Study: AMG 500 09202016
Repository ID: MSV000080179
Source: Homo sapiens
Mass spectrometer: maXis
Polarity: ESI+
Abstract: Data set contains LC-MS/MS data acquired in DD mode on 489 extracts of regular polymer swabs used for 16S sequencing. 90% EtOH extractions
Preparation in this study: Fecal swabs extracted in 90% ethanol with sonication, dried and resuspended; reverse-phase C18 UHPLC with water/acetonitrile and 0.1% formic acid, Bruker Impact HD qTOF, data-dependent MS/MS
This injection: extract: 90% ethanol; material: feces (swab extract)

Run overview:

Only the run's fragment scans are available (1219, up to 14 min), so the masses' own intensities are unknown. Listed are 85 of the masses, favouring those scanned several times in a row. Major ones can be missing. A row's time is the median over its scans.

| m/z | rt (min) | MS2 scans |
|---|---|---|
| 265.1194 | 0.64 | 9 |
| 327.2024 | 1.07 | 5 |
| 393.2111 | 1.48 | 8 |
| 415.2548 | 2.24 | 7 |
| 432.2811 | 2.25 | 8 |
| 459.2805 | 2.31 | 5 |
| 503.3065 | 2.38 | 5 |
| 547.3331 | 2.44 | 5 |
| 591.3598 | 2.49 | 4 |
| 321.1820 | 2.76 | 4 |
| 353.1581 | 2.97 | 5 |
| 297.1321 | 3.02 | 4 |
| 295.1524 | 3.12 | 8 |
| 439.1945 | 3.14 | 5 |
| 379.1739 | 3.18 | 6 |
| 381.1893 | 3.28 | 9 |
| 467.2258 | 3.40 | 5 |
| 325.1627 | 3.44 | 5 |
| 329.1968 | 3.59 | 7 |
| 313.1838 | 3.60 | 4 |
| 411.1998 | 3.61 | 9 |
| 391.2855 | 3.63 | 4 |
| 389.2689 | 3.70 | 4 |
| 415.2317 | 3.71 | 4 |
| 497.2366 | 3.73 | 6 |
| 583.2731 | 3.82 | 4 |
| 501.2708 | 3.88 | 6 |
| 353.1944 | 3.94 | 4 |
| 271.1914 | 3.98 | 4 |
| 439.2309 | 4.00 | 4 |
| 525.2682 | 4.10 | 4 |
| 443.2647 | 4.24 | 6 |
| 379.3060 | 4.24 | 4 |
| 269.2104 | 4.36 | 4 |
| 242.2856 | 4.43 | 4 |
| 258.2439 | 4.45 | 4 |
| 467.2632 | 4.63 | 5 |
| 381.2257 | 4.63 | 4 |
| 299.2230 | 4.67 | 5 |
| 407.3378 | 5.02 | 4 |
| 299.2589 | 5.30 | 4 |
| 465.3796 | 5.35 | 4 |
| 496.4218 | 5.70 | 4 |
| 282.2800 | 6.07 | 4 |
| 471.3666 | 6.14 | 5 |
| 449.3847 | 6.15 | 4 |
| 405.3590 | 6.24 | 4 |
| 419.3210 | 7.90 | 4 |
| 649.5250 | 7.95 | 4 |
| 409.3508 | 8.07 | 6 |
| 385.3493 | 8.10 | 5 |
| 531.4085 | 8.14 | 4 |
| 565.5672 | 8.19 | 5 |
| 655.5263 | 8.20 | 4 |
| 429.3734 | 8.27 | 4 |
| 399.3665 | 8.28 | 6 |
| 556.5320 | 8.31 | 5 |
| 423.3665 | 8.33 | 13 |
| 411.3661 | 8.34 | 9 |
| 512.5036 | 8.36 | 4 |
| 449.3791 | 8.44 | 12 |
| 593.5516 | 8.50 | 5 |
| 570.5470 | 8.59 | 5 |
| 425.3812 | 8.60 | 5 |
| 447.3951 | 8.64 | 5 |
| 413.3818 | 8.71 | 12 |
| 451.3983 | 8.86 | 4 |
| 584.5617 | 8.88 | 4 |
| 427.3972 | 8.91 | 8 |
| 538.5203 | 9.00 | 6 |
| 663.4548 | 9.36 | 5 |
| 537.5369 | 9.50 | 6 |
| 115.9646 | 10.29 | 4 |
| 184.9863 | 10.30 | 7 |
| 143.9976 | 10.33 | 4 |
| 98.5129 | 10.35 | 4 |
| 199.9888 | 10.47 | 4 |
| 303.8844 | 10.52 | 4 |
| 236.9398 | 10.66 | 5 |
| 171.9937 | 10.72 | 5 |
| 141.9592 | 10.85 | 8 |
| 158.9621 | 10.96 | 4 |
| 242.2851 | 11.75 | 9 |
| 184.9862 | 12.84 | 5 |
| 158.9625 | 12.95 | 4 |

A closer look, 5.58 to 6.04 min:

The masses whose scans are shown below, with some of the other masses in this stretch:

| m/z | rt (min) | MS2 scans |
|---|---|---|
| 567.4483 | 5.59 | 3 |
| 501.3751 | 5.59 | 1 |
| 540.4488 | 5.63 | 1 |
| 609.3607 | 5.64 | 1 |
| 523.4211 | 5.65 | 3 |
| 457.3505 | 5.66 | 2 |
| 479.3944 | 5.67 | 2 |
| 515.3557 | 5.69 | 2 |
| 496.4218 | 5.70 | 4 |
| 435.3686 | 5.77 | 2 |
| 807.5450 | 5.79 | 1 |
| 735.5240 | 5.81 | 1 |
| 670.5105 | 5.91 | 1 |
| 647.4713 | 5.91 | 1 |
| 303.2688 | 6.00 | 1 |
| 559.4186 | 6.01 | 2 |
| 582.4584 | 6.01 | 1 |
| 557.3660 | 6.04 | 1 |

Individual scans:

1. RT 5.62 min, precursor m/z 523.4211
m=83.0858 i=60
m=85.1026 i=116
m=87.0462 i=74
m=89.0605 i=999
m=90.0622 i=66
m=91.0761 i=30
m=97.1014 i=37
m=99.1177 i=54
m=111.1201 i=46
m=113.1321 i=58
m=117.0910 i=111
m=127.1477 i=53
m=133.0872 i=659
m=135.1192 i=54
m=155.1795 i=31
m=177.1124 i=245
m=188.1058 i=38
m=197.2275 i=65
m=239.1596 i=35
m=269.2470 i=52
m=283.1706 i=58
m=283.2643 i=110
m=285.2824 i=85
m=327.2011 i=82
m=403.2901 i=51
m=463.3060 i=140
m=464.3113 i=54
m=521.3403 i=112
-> Ion C28H59O8+, likely [M+H]+ of C28H58O8; structure open. Estimated probability 0.91.
Structure candidates for C28H58O8 [M+H]+, most likely first:
  CCCCCCCCCCCCCCOCCOCCOCCOCCOCCOCCOCCO 0.45
  something else 0.55
Assigned peaks:
  m/z 327.2011 C14H31O8+
  m/z 283.2643 C18H35O2+
  m/z 269.2470 C17H33O2+
  m/z 127.1477 C9H19+
  m/z 117.0910 C6H13O2+
  m/z 113.1321 C8H17+
  m/z 99.1177 C7H15+
  m/z 83.0858 C6H11+

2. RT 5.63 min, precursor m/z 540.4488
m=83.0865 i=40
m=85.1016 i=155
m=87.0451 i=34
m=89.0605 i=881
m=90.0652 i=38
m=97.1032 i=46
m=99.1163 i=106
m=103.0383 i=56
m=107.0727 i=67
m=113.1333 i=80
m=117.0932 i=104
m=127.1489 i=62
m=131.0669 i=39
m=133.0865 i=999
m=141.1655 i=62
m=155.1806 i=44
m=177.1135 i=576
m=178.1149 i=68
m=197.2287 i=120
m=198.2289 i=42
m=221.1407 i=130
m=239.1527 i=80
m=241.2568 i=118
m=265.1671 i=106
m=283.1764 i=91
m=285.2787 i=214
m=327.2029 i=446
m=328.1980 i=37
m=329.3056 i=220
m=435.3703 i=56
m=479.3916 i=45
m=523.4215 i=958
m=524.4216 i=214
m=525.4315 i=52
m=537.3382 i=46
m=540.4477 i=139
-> Elutes with scan 1, and together they fit one molecule, C28H58O8, as [M+H]+ there and [M+NH4]+ here. So this ion is probably C28H62NO8+.
Assigned peaks:
  m/z 540.4477 precursor
  m/z 523.4215 C28H59O8+
  m/z 479.3916 C26H55O7+
  m/z 327.2029 C14H31O8+
  m/z 285.2787 C18H37O2+
  m/z 283.1764 C12H27O7+
  m/z 127.1489 C9H19+
  m/z 113.1333 C8H17+
  m/z 103.0383 C4H7O3+
  m/z 99.1163 C7H15+
  m/z 85.1016 C6H13+

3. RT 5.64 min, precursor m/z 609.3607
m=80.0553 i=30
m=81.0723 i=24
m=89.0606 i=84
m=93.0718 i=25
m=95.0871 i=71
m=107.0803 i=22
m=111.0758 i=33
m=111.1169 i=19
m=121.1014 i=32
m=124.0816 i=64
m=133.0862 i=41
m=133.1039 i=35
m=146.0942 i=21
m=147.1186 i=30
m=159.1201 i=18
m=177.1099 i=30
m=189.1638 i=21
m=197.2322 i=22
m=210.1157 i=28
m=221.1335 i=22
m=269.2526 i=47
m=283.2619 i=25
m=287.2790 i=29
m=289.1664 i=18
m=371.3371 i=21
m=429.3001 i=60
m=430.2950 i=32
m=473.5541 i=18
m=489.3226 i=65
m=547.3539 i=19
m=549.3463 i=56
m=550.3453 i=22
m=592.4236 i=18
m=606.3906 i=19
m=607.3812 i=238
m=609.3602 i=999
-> Fragments with one fitting formula: 133.0862 C6H13O3+, 121.1014 C9H13+, 111.1169 C8H15+, 107.0803 C3H11N2O2+, 89.0606 C4H9O2+.

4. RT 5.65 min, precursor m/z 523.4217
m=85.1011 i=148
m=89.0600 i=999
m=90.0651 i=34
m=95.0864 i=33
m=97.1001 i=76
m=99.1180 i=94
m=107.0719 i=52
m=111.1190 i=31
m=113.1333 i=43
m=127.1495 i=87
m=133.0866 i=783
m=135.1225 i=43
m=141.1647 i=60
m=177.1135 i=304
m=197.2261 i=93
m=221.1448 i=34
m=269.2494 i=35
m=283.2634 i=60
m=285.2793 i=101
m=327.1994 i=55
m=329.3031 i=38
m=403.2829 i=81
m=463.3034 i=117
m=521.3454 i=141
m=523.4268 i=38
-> Ion C28H59O8+, likely [M+H]+ of C28H58O8; structure open. Estimated probability 0.91.
Structure candidates for C28H58O8 [M+H]+, most likely first:
  CCCCCCCCCCCCCCOCCOCCOCCOCCOCCOCCOCCO 0.45
  something else 0.55
Assigned peaks:
  m/z 327.1994 C14H31O8+
  m/z 285.2793 C18H37O2+
  m/z 283.2634 C18H35O2+
  m/z 197.2261 C14H29+
  m/z 113.1333 C8H17+
  m/z 97.1001 C7H13+
  m/z 85.1011 C6H13+

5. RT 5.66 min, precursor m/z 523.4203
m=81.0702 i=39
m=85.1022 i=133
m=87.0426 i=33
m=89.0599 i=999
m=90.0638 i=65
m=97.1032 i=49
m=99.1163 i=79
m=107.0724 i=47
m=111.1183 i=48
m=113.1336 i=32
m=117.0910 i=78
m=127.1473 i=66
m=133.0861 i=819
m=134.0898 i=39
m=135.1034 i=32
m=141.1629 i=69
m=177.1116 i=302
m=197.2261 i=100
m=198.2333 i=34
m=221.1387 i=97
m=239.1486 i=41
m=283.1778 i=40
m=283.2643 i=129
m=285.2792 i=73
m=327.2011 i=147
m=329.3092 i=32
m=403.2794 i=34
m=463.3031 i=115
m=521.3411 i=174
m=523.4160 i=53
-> Ion C28H59O8+, likely [M+H]+ of C28H58O8; structure open. Estimated probability 0.93.
Structure candidates for C28H58O8 [M+H]+, most likely first:
  CCCCCCCCCCCCCCOCCOCCOCCOCCOCCOCCOCCO 0.45
  something else 0.55
Assigned peaks:
  m/z 523.4160 precursor
  m/z 327.2011 C14H31O8+
  m/z 285.2792 C18H37O2+
  m/z 283.2643 C18H35O2+
  m/z 239.1486 C10H23O6+
  m/z 197.2261 C14H29+
  m/z 141.1629 C10H21+
  m/z 127.1473 C9H19+
  m/z 117.0910 C6H13O2+
  m/z 99.1163 C7H15+

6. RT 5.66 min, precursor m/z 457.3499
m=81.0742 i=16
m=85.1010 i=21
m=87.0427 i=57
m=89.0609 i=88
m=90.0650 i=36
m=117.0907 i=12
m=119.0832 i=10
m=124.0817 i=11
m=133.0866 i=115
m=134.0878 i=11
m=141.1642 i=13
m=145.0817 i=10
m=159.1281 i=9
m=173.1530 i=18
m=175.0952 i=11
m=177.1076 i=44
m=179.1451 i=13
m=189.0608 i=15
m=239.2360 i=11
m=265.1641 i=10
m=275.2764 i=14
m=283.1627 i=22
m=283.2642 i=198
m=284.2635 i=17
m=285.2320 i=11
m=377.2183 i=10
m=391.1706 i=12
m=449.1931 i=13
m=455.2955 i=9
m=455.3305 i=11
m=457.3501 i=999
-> Ion C24H50NaO6+, likely [M+Na]+ of C24H50O6; structure open. Estimated probability 0.91. Class: Organooxygen compounds. Another ion of the same compound would help confirm this.
Assigned peaks:
  m/z 457.3501 precursor
  m/z 283.2642 C18H35O2+
  m/z 265.1641 C12H25O6+
  m/z 239.2360 C16H31O+
  m/z 175.0952 C8H15O4+
  m/z 173.1530 C10H21O2+
  m/z 141.1642 C10H21+
  m/z 117.0907 C6H13O2+
  m/z 85.1010 C6H13+

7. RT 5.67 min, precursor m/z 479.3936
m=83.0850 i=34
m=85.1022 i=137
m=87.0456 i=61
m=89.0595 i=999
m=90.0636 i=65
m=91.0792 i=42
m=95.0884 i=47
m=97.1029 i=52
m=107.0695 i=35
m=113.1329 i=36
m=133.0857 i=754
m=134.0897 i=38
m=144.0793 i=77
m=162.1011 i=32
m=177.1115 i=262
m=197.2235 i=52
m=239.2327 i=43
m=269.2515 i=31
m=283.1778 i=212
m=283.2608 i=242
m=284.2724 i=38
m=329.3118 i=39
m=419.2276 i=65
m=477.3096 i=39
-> Ion C26H55O7+, likely [M+H]+ of C26H54O7; structure open. A better scan would help confirm this. Estimated probability 0.86.
Structure candidates for C26H54O7 [M+H]+, most likely first:
  3,6,9,12,15,18-Hexaoxadotriacontan-1-ol, CCCCCCCCCCCCCCOCCOCCOCCOCCOCCOCCO 0.23
  CCCCCCCCCCCCC(C)OCCOCCOCCOCCOCCOCCO (in silico) 0.04
  something else 0.73

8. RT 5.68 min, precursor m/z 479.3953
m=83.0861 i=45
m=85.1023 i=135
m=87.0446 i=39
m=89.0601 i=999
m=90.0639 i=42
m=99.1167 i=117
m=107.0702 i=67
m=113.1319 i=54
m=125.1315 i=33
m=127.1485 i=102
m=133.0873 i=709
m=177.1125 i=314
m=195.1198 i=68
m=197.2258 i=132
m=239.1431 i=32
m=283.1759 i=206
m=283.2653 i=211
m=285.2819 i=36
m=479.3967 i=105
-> Ion C26H55O7+, likely [M+H]+ of C26H54O7; structure open. Estimated probability 0.96.
Structure candidates for C26H54O7 [M+H]+, most likely first:
  3,6,9,12,15,18-Hexaoxadotriacontan-1-ol, CCCCCCCCCCCCCCOCCOCCOCCOCCOCCOCCO 0.47
  something else 0.53
Assigned peaks:
  m/z 479.3967 precursor
  m/z 283.1759 C12H27O7+
  m/z 197.2258 C14H29+
  m/z 127.1485 C9H19+
  m/z 113.1319 C8H17+
  m/z 107.0702 C4H11O3+
  m/z 99.1167 C7H15+
  m/z 83.0861 C6H11+

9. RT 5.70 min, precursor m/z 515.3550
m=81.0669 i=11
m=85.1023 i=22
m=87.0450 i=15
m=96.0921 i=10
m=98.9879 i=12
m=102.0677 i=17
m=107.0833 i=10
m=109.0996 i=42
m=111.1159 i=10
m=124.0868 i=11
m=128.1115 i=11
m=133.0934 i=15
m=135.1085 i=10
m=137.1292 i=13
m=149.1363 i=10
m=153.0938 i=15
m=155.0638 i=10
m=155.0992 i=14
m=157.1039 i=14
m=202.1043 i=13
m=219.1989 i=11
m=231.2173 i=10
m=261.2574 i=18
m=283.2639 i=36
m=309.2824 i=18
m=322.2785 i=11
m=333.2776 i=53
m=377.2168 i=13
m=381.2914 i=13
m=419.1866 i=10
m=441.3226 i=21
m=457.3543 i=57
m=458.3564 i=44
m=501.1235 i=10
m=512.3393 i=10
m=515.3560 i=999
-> Ion formula probably C26H52NaO8+. Another ion of the same compound would help confirm this.

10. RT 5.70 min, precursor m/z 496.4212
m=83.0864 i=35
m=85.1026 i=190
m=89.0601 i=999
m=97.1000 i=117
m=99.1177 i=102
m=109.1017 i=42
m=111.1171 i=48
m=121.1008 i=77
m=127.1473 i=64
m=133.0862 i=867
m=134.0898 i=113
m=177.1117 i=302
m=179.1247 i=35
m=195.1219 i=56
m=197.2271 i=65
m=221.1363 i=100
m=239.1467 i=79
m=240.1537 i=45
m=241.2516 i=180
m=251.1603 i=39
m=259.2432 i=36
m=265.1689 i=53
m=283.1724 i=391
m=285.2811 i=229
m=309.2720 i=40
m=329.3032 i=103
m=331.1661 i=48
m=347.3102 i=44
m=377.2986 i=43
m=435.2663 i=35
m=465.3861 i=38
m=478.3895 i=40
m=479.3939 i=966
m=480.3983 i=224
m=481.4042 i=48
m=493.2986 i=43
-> Elutes with scan 7, and the two masses fit one molecule, C26H54O7, as [M+H]+ there and [M+NH4]+ here. Tentatively 3,6,9,12,15,18-Hexaoxadotriacontan-1-ol, CCCCCCCCCCCCCCOCCOCCOCCOCCOCCOCCO or a related isomer (C26H54O7, [M+NH4]+). Estimated probability 0.64.
Assigned peaks:
  m/z 479.3939 C26H55O7+
  m/z 241.2516 C16H33O+
  m/z 197.2271 C14H29+
  m/z 195.1219 C8H19O5+
  m/z 127.1473 C9H19+
  m/z 121.1008 C9H13+
  m/z 111.1171 C8H15+
  m/z 109.1017 C8H13+
  m/z 99.1177 C7H15+
  m/z 97.1000 C7H13+

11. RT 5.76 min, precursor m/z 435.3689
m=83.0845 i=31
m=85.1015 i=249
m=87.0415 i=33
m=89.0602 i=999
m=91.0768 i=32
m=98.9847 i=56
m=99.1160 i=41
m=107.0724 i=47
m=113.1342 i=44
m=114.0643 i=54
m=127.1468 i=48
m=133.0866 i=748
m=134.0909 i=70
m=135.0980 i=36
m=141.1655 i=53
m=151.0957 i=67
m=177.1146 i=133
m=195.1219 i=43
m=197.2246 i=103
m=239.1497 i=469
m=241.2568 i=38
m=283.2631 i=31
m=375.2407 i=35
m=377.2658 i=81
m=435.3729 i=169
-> Ion C24H51O6+, likely [M+H]+ of C24H50O6; structure open. Estimated probability 0.97.
Structure candidates for C24H50O6 [M+H]+, most likely first:
  CCCCCCCCCCCCCCOCCOCCOCCOCCOCCO 0.47
  something else 0.53
Assigned peaks:
  m/z 239.1497 C10H23O6+
  m/z 195.1219 C8H19O5+
  m/z 151.0957 C6H15O4+
  m/z 99.1160 C7H15+
  m/z 85.1015 C6H13+

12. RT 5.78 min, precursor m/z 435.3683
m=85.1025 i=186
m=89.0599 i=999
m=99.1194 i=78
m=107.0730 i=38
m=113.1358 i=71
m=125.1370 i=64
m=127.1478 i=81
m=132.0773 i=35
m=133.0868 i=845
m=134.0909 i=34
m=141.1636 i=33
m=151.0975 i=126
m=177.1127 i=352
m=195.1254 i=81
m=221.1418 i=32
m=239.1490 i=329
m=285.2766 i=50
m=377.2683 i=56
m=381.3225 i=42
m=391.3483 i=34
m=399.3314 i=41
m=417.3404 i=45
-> Ion C24H51O6+, likely [M+H]+ of C24H50O6; structure open. Estimated probability 0.97.
Structure candidates for C24H50O6 [M+H]+, most likely first:
  CCCCCCCCCCCCCCOCCOCCOCCOCCOCCO 0.47
  something else 0.53
Assigned peaks:
  m/z 285.2766 C18H37O2+
  m/z 239.1490 C10H23O6+
  m/z 127.1478 C9H19+

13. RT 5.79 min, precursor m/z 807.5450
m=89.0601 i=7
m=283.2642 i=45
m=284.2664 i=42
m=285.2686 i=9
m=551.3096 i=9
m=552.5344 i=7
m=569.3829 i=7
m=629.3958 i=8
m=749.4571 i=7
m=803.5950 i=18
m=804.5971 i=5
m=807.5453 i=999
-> Ion formula probably C40H80NaO14+. Another ion of the same compound would help confirm this.

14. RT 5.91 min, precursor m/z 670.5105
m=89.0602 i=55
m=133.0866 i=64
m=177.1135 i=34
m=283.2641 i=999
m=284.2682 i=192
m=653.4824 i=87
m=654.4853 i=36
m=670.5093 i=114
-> Ion C34H72NO11+, likely [M+NH4]+ of C34H68O11; structure open. Estimated probability 0.98.
Structure candidates for C34H68O11 [M+NH4]+, most likely first:
  CCCCCCCCCCCCCCCC(=O)OCCOCCOCCOCCOCCOCCOCCOCCOCCO 0.62
  something else 0.38
Assigned peaks:
  m/z 670.5093 precursor
  m/z 653.4824 C34H69O11+
  m/z 283.2641 C18H35O2+
  m/z 133.0866 C6H13O3+
  m/z 89.0602 C4H9O2+

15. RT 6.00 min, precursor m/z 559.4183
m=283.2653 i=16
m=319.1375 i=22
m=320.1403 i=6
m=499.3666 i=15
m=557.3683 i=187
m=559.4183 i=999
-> Ion formula C29H60NaO8+; adduct and structure open. Another ion of the same compound would help confirm this.

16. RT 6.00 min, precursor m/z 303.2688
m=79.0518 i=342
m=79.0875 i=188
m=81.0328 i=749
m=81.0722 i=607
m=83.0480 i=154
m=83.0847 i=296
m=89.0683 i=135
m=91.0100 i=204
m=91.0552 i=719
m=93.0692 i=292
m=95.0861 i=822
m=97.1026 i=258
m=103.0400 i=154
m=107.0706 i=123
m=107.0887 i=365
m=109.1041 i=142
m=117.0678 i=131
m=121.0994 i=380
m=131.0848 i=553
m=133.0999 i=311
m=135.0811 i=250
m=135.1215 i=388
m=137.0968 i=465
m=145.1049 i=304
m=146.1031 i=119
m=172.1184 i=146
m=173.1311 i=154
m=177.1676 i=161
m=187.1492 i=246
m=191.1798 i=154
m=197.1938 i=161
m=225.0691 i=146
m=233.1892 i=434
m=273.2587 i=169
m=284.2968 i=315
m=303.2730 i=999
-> Mass differences fit CH2O to 273.2587. Fragments with one fitting formula: 137.0968 C9H13O+, 135.0811 C9H11O+, 131.0848 C10H11+, 95.0861 C7H11+, 93.0692 C7H9+, 83.0847 C6H11+.

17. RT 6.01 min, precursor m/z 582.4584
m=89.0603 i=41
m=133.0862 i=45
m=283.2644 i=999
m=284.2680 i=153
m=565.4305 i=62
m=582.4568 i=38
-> Likely CCCCCCCCCCCCCCCC(=O)OCCOCCOCCOCCOCCOCCOCCO or a close isomer (C30H60O9, [M+NH4]+). Estimated probability 0.75.
Assigned peaks:
  m/z 582.4568 precursor
  m/z 565.4305 C30H61O9+
  m/z 283.2644 C18H35O2+
  m/z 133.0862 C6H13O3+
  m/z 89.0603 C4H9O2+

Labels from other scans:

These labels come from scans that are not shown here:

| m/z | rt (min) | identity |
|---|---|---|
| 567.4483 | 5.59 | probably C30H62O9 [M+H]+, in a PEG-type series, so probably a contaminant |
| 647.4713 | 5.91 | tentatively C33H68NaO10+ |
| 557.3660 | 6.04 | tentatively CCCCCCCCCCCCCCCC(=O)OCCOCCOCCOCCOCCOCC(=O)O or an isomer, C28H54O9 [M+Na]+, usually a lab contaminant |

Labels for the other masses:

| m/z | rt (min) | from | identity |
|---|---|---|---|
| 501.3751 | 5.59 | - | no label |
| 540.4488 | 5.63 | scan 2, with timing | probably [M+NH4]+ of the molecule that gives 523.4211 (C28H58O8), in a PEG-type series, so probably a contaminant |
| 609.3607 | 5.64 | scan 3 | no label |
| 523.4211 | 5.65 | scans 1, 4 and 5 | probably C28H58O8 [M+H]+, in a PEG-type series, so probably a contaminant |
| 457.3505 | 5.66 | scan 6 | probably C24H50O6 [M+Na]+ |
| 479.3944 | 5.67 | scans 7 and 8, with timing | probably [M+H]+ of the molecule that gives 496.4218 (tentatively 3,6,9,12,15,18-Hexaoxadotriacontan-1-ol or an isomer), usually a lab contaminant |
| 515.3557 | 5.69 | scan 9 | tentatively C26H52NaO8+ |
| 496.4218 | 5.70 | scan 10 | tentatively 3,6,9,12,15,18-Hexaoxadotriacontan-1-ol or an isomer, C26H54O7 [M+NH4]+, usually a lab contaminant |
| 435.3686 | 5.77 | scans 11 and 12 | probably C24H50O6 [M+H]+, in a PEG-type series, so probably a contaminant |
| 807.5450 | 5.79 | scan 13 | tentatively C40H80NaO14+ |
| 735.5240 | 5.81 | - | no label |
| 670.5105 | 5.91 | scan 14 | probably C34H68O11 [M+NH4]+ |
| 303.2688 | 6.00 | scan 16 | no label |
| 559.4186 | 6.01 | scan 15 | probably C29H60NaO8+ |
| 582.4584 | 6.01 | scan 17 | likely CCCCCCCCCCCCCCCC(=O)OCCOCCOCCOCCOCCOCCOCCO or an isomer, C30H60O9 [M+NH4]+, usually a lab contaminant |

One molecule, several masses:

- At 5.65 min, 2 masses probably come from one molecule, C28H58O8, in a PEG-type series, so probably a contaminant: 523.4211 [M+H]+ and 540.4488 [M+NH4]+.
- At 5.70 min, 2 masses probably come from one molecule, tentatively 3,6,9,12,15,18-Hexaoxadotriacontan-1-ol or an isomer (C26H54O7), usually a lab contaminant: 496.4218 [M+NH4]+ and 479.3944 [M+H]+.